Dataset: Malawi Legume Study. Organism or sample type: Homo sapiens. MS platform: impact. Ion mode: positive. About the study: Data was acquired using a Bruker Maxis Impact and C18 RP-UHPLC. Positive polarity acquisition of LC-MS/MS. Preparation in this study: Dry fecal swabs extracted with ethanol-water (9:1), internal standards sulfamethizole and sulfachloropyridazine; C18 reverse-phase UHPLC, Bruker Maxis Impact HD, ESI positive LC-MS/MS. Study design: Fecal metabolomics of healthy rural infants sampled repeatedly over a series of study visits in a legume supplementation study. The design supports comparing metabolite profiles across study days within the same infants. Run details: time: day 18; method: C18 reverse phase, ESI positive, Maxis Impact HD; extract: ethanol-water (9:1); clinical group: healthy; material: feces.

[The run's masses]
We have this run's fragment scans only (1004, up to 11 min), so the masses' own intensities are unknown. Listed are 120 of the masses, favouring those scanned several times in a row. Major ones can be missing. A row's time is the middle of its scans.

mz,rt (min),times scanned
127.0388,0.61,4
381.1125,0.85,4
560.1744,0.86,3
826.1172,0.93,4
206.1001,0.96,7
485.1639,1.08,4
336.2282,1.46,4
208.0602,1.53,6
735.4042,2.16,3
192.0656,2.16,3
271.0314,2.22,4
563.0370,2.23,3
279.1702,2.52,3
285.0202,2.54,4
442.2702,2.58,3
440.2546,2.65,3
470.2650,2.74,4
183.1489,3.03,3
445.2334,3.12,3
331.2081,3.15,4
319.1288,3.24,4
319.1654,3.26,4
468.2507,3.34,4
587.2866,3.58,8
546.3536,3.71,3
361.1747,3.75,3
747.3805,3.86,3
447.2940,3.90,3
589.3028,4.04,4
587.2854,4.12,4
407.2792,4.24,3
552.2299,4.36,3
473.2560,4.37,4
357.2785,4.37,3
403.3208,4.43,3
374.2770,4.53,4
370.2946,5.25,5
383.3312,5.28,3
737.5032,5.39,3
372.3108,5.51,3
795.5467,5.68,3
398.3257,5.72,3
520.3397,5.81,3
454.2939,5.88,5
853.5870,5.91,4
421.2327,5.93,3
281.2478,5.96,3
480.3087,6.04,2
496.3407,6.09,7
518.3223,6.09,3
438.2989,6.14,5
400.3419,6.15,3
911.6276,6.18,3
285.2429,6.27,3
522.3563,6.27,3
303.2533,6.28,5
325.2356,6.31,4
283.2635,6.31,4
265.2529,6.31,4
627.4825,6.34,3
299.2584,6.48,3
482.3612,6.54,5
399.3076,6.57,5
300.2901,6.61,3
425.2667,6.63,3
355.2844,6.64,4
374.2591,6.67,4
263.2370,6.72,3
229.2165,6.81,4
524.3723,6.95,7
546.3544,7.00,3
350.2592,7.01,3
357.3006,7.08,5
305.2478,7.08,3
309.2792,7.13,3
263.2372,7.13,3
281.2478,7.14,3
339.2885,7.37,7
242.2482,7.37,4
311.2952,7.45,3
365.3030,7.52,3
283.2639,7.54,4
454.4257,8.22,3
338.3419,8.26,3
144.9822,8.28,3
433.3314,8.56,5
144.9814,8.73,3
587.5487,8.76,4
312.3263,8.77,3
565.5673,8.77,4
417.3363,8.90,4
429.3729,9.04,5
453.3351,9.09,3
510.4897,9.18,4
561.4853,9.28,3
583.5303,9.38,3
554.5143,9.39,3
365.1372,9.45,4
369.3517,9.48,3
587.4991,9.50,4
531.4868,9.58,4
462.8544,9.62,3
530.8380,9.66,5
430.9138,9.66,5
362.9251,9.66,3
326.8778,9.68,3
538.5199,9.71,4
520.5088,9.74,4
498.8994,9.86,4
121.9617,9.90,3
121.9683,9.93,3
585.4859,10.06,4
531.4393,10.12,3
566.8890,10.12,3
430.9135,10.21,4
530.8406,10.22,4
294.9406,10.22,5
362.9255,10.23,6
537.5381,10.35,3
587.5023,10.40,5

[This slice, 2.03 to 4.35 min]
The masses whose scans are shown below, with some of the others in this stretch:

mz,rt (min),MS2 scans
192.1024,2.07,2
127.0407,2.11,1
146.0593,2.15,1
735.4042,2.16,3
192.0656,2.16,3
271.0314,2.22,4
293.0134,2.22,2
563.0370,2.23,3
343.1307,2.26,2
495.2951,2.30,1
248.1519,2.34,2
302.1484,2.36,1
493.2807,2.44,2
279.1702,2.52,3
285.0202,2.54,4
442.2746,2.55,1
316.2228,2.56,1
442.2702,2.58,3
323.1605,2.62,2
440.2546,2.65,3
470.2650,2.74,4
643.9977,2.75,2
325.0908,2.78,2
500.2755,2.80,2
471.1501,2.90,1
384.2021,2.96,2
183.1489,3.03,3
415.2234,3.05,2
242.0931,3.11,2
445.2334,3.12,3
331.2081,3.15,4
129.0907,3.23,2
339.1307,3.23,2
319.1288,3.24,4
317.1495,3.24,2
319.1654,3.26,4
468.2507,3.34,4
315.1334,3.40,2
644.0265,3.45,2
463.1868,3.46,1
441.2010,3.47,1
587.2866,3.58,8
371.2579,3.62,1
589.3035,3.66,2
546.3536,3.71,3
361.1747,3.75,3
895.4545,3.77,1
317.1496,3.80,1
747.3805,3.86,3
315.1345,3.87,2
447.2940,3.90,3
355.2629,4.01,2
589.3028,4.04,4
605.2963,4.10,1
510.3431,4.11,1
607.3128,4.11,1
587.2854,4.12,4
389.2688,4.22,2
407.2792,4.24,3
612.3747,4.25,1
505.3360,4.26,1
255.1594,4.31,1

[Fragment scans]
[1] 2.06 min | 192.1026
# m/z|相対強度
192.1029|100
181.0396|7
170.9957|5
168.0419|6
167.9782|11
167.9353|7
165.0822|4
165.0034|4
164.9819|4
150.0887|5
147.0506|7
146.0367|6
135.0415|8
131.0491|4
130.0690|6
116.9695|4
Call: Ion formula probably C11H14NO2+. A better scan would help confirm this.

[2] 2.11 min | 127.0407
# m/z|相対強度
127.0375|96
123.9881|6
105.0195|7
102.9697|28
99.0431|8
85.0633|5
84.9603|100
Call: Reads as inorganic or metal-containing ion. (p = 0.80)

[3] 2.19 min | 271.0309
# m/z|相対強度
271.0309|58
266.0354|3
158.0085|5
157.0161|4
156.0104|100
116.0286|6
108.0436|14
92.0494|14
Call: Neutral formula C9H10N4O2S2 ([M+H]+); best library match sulfamethizole, SMILES Cc1nnc(NS(=O)(=O)c2ccc(N)cc2)s1.
Peaks: 92.0494 C6H6N+ (piece *c1ccc(N)cc1); 108.0436 C6H6NO+; 116.0286 C3H6N3S+; 156.0104 C4H4N4OS+•; 158.0085 C6H8NS2+; 271.0309 C9H11N4O2S2+ precursor

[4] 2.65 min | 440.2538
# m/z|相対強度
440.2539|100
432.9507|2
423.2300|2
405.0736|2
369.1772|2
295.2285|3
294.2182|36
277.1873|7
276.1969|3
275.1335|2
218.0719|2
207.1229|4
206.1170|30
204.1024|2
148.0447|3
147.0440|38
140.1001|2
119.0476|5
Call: Ion C25H34N3O4+, likely [M+H]+ of C25H33N3O4; structure open. (p = 0.95).
Structure candidates for C25H33N3O4 [M+H]+, most likely first: NCCCCN(CCCNC(=O)CCc1ccc(O)cc1)C(=O)C=Cc1ccc(O)cc1 (in silico), p=0.13; O=C(C=Cc1ccc(O)cc1)NCCCCNCCCNC(=O)CCc1ccc(O)cc1 (in silico), p=0.09; something else, p=0.78
Peaks: 119.0476 C6H5N3+•; 147.0440 C9H7O2+; 204.1024 C12H14NO2+; 206.1170 C12H16NO2+; 218.0719 C14H8N3+; 276.1969 C17H26NO2+; 294.2182 C16H28N3O2+; 423.2300 C25H31N2O4+; 440.2539 C25H34N3O4+ precursor

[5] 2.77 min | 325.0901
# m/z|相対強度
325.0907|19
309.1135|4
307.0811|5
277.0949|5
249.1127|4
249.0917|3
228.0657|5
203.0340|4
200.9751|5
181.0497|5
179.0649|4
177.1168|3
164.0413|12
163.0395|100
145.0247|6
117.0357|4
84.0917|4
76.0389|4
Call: Ion formula C15H17O8+; adduct and structure open. Possibly formed in the source. (p = 0.94).
Peaks: 163.0395 C9H7O3+; 181.0497 C9H9O4+; 203.0340 C11H7O4+; 307.0811 C15H15O7+; 325.0907 C15H17O8+ precursor

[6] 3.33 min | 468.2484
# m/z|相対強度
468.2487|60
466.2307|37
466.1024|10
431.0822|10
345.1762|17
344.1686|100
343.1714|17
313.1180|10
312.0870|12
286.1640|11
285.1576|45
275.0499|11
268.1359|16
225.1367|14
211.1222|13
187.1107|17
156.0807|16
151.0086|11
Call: Low-mass fragments fit 156.0807 C11H10N+.

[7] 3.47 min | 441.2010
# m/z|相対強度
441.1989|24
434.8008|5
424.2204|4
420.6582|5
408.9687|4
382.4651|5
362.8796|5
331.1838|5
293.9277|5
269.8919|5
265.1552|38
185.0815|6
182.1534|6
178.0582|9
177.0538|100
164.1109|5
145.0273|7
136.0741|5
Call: [M+H]+ of C24H28N2O6; probably Diferuloyl putrescine, COc1cc(C=CC(=O)NCCCCNC(=O)C=Cc2ccc(O)c(OC)c2)ccc1O or a near isomer. (p = 0.76). Class: Cinnamic acids and derivatives.
Structure candidates for C24H28N2O6 [M+H]+, most likely first: Diferuloyl putrescine, COc1cc(C=CC(=O)NCCCCNC(=O)C=Cc2ccc(O)c(OC)c2)ccc1O, p=0.46; COc1ccc(C=CC(=O)NCCCCNC(=O)C=Cc2ccc(OC)c(O)c2)cc1O, p=0.11; something else, p=0.43
Peaks: 177.0538 C10H9O3+; 182.1534 C11H20NO+; 185.0815 C9H13O4+; 265.1552 C14H21N2O3+; 441.1989 C24H29N2O6+ precursor

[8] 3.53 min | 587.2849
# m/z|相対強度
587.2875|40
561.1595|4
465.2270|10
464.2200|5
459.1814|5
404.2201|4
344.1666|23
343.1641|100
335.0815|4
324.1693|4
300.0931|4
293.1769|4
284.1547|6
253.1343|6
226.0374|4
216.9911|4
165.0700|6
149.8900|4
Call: Ion C33H39N4O6+, likely [M+H]+ of C33H38N4O6; structure open. A better scan would help confirm this. (p = 0.92).
Structure candidates for C33H38N4O6 [M+H]+, most likely first: C=CC1=C(C)C(Cc2[nH]c(C=C3N=C(CC4NC(=O)C(C)=C4C=C)C(C)=C3CCC(=O)O)c(CCC(=O)O)c2C)NC1=O (in silico), p=0.12; something else, p=0.88
Peaks: 165.0700 C13H9+; 253.1343 C16H17N2O+; 343.1641 C19H23N2O4+; 459.1814 C28H27O6+; 587.2875 C33H39N4O6+ precursor

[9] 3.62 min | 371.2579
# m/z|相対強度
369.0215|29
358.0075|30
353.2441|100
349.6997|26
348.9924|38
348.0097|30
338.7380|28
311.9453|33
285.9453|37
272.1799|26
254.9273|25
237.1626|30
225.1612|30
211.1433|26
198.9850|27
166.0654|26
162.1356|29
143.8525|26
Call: Ion formula probably C24H35O3+. Some main peaks are unassigned, so the spectrum may be mixed.

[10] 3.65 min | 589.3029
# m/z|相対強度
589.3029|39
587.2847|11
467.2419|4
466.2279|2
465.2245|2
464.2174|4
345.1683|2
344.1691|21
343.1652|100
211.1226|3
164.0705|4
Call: Tentatively C=CC1=C(C)C(CC2=NC(=Cc3[nH]c(CC4NC(=O)C(C)=C4CC)c(C)c3CCC(=O)O)C(CCC(=O)O)=C2C)NC1=O (C33H40N4O6, [M+H]+). (p = 0.59).
Structure candidates for C33H40N4O6 [M+H]+, most likely first: C=CC1=C(C)C(CC2=NC(=Cc3[nH]c(CC4NC(=O)C(C)=C4CC)c(C)c3CCC(=O)O)C(CCC(=O)O)=C2C)NC1=O, p=0.59; something else, p=0.41
Peaks: 164.0705 C9H10NO2+; 343.1652 C19H23N2O4+; 589.3029 C33H41N4O6+ precursor

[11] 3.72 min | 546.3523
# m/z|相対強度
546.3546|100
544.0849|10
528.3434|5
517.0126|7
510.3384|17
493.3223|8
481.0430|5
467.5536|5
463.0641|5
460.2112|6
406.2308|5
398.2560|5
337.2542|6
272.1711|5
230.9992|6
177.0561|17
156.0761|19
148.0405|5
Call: Ion formula C30H48N3O6+; adduct and structure open. A better scan would help confirm this.

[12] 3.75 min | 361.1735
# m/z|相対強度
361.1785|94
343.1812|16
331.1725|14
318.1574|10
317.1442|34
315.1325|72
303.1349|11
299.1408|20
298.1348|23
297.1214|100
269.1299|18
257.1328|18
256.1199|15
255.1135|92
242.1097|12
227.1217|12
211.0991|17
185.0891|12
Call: Precursor loses C2H6O to 315.1325.

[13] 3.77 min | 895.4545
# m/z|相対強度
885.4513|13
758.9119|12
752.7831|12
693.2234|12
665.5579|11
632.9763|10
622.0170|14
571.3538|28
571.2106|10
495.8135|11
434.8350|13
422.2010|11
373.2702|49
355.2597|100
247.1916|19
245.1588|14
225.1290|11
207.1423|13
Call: Ion formula probably C40H72NaO20+. Another ion of the same compound would help confirm this.

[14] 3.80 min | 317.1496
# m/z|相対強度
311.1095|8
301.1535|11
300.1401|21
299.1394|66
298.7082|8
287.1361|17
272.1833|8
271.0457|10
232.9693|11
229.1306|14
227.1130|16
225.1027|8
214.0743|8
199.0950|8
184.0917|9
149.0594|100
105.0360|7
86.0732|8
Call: Ion C17H21N2O4+, likely [M+H]+ of C17H20N2O4; structure open. (p = 0.83).
Peaks: 149.0594 C9H9O2+; 225.1027 C14H13N2O+; 299.1394 C17H19N2O3+

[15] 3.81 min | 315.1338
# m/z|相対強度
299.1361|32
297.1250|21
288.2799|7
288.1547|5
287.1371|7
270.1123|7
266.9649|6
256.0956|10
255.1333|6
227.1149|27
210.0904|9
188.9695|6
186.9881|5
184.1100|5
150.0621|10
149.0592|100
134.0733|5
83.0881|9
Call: Ion C17H19N2O4+, likely [M+H]+ of C17H18N2O4; structure open. (p = 0.80).
Peaks: 149.0592 C9H9O2+; 270.1123 C16H16NO3+

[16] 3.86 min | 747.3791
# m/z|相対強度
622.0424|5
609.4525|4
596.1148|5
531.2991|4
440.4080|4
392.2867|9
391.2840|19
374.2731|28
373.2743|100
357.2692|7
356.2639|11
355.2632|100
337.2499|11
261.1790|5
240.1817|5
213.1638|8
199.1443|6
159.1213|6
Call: Ion C36H59O16+, likely [M+H]+ of C36H58O16; structure open. (p = 0.95).
Structure candidates for C36H58O16 [M+H]+, most likely first: CC(CCC(=O)O)C1CCC2C3C(O)CC4CC(OC5OC(C(=O)O)C(OC6OC(CO)C(O)C(O)C6O)C(O)C5O)CCC4(C)C3CC(O)C12C (in silico), p=0.09; CC(CCC(=O)O)C1CCC2C3C(O)CC4CC(OC5OC(C(=O)O)C(O)C(OC6OC(CO)C(O)C(O)C6O)C5O)CCC4(C)C3CC(O)C12C (in silico), p=0.07; something else, p=0.84
Peaks: 213.1638 C16H21+; 355.2632 C24H35O2+; 373.2743 C24H37O3+; 391.2840 C24H39O4+; 531.2991 C23H47O13+

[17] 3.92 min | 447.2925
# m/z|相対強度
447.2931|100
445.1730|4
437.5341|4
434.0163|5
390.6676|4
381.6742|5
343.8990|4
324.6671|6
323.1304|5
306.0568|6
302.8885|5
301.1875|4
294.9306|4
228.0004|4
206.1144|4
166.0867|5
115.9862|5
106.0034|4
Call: Ion formula probably C21H44NaO8+. Another ion of the same compound would help confirm this.

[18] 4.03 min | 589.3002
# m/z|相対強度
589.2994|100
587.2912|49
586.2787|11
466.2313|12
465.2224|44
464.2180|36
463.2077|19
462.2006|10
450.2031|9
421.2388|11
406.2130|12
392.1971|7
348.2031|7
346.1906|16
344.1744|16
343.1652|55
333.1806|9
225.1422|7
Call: Ion C33H41N4O6+, likely [M+H]+ of C33H40N4O6; structure open. (p = 0.94).
Structure candidates for C33H40N4O6 [M+H]+, most likely first: CC=C1C(=Cc2[nH]c(C=C3N=C(CC4NC(=O)C(CC)=C4C)C(C)=C3CCC(=O)O)c(CCC(=O)O)c2C)NC(=O)C1C (in silico), p=0.12; something else, p=0.88
Peaks: 333.1806 C18H25N2O4+; 343.1652 C19H23N2O4+; 344.1744 C22H22N3O+; 346.1906 C22H24N3O+; 348.2031 C19H28N2O4+•; 392.1971 C23H26N3O3+; 406.2130 C24H28N3O3+; 450.2031 C25H28N3O5+; 462.2006 C26H28N3O5+; 464.2180 C26H30N3O5+; 589.2994 C33H41N4O6+ precursor

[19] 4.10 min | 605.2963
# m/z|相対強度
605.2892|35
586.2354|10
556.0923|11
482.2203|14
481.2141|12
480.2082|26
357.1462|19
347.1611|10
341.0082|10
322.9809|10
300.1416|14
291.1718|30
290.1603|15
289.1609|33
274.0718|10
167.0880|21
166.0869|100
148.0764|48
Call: Ion formula probably C33H41N4O7+. A better scan would help confirm this. (p = 0.75).
Peaks: 148.0764 C9H10NO+; 166.0869 C9H12NO2+; 274.0718 C14H12NO5+; 290.1603 C13H24NO6+; 291.1718 C16H23N2O3+; 300.1416 C12H20N4O5+•; 347.1611 C18H23N2O5+; 357.1462 C19H21N2O5+; 482.2203 C30H30N2O4+•

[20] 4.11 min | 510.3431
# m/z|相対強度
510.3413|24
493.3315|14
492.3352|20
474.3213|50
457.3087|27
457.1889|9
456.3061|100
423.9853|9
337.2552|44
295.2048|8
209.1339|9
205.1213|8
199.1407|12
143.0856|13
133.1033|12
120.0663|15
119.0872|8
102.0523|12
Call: Ion formula C28H48NO7+; adduct and structure open.

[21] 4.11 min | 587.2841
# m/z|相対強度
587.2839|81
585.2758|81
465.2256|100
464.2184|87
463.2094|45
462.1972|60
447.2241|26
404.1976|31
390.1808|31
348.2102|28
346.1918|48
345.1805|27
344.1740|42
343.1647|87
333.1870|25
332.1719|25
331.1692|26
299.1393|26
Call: Ion C33H39N4O6+, likely [M+H]+ of C33H38N4O6; structure open. (p = 0.88).
Structure candidates for C33H38N4O6 [M+H]+, most likely first: C=CC1=C(C)C(Cc2[nH]c(C=c3[nH]c(=CC4=NC(=O)C(C)C4=CC)c(C)c3CCC(=O)O)c(CCC(=O)O)c2C)NC1=O, p=0.45; something else, p=0.55
Peaks: 299.1393 C17H19N2O3+; 331.1692 C23H23O2+; 332.1719 C18H24N2O4+•; 343.1647 C19H23N2O4+; 344.1740 C19H24N2O4+•; 345.1805 C19H25N2O4+; 346.1918 C22H24N3O+; 348.2102 C24H28O2+•; 390.1808 C23H24N3O3+; 404.1976 C24H26N3O3+; 447.2241 C22H31N4O6+; 463.2094 C26H29N3O5+•; 464.2184 C26H30N3O5+; 587.2839 C33H39N4O6+ precursor

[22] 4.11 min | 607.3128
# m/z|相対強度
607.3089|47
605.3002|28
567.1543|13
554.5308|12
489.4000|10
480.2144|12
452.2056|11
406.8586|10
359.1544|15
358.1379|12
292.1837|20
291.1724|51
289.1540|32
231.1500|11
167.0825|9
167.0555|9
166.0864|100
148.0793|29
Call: Ion C33H43N4O7+, likely [M+H]+ of C33H42N4O7; structure open. A better scan would help confirm this. (p = 0.72).
Peaks: 166.0864 C9H12NO2+; 167.0825 C8H11N2O2+; 231.1500 C14H19N2O+; 289.1540 C16H21N2O3+; 291.1724 C19H21N3+•; 480.2144 C26H30N3O6+; 607.3089 C33H43N4O7+ precursor

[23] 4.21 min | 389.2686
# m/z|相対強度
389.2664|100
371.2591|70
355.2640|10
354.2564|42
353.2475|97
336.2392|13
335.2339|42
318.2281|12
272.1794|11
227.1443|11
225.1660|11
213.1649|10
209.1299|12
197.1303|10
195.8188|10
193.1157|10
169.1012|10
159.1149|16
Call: Precursor loses H2O to 371.2591, 2 H2O to 353.2475. Low-mass fragments fit 169.1012 C13H13+.

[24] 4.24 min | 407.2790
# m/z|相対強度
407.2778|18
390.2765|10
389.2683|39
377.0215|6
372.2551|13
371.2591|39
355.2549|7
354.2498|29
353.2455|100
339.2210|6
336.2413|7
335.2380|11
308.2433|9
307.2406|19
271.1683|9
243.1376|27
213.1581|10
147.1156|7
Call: Ion formula C24H39O5+; adduct and structure open. A better scan would help confirm this.

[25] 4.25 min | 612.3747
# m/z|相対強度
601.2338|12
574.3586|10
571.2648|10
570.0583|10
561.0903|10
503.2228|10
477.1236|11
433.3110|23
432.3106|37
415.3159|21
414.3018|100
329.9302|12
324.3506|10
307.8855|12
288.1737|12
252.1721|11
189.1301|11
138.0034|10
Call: Ion formula probably C32H54NO10+. (p = 0.78).
Structure candidates for C32H53NO10 [M+H]+, most likely first: CC(CCC(=O)NCC(=O)O)C1CCC2C3CCC4CC(OC5OC(CO)C(O)C(O)C5O)CCC4(C)C3CC(O)C12C, p=0.10; CC(CCC(=O)NCC(=O)O)C1CCC2C3C(O)CC4CC(OC5OC(CO)C(O)C(O)C5O)CCC4(C)C3CCC12C (in silico), p=0.04; something else, p=0.86
Peaks: 138.0034 C2H4NO6+; 252.1721 C15H24O3+•; 288.1737 C21H22N+; 414.3018 C26H40NO3+; 432.3106 C26H42NO4+; 433.3110 C30H41O2+; 574.3586 C29H52NO10+

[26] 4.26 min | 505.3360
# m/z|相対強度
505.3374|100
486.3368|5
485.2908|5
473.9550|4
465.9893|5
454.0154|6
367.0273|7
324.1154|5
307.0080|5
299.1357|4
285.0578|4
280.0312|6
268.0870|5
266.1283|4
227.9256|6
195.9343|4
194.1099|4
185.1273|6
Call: Ion formula probably C24H50NaO9+. Another ion of the same compound would help confirm this.

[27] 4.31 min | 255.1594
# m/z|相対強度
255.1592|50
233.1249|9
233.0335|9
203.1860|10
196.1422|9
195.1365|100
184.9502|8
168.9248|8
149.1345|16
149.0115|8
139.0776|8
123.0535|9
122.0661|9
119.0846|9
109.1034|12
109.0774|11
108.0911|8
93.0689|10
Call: Ion formula C14H23O4+; adduct and structure open. A better scan would help confirm this.

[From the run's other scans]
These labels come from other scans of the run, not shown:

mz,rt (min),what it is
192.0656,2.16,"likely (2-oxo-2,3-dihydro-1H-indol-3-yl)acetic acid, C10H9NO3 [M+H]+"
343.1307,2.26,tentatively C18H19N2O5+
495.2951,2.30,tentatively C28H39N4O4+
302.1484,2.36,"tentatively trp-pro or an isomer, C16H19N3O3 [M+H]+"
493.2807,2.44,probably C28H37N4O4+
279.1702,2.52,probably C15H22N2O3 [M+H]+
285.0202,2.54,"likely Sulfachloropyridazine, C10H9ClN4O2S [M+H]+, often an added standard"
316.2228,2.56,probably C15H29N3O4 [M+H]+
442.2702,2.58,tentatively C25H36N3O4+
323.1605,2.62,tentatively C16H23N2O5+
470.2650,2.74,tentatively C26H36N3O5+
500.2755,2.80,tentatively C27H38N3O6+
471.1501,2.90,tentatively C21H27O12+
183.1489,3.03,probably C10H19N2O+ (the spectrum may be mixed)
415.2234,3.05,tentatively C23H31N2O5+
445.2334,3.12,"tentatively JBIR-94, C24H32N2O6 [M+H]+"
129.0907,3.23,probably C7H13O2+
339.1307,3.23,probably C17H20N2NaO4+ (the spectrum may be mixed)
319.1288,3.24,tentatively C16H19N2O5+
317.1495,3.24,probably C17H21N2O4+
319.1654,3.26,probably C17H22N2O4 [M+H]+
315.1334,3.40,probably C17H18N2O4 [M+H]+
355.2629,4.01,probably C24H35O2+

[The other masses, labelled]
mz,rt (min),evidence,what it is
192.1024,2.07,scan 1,tentatively C11H14NO2+
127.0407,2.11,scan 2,probably an inorganic or metal-containing ion
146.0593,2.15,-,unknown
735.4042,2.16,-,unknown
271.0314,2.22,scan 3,"putatively sulfamethizole, C9H10N4O2S2 [M+H]+, often an added standard"
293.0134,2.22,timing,"probably [M+Na]+ of the molecule that gives 271.0314 (putatively sulfamethizole), often an added standard"
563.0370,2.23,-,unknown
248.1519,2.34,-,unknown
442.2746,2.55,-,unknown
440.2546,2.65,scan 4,probably C25H33N3O4 [M+H]+
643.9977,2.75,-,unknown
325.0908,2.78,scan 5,probably C15H17O8+
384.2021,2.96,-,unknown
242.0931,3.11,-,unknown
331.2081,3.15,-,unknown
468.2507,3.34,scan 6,unknown
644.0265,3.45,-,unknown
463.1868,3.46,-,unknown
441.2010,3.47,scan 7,"likely Diferuloyl putrescine or an isomer, C24H28N2O6 [M+H]+"
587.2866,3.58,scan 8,probably C33H38N4O6 [M+H]+
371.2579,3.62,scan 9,tentatively C24H35O3+ (the spectrum may be mixed)
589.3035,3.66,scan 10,"tentatively C=CC1=C(C)C(CC2=NC(=Cc3[nH]c(CC4NC(=O)C(C)=C4CC)c(C)c3CCC(=O)O)C(CCC(=O)O)=C2C)NC1=O, C33H40N4O6 [M+H]+"
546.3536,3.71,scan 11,probably C30H48N3O6+
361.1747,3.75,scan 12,unknown
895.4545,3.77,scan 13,tentatively C40H72NaO20+
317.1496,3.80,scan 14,probably C17H20N2O4 [M+H]+
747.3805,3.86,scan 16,probably C36H58O16 [M+H]+
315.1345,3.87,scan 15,probably C17H18N2O4 [M+H]+
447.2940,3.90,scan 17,tentatively C21H44NaO8+
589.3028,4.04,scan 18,probably C33H40N4O6 [M+H]+
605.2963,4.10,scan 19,tentatively C33H41N4O7+
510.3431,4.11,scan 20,probably C28H48NO7+
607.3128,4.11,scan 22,probably C33H42N4O7 [M+H]+
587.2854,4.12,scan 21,probably C33H38N4O6 [M+H]+
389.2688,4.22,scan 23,unknown
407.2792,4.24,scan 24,probably C24H39O5+
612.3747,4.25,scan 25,tentatively C32H54NO10+
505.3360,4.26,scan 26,tentatively C24H50NaO9+
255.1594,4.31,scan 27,probably C14H23O4+

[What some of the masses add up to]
- At 2.22 min, 2 masses probably come from one molecule, putatively sulfamethizole (C9H10N4O2S2), often an added standard: 271.0314 [M+H]+ and 293.0134 [M+Na]+.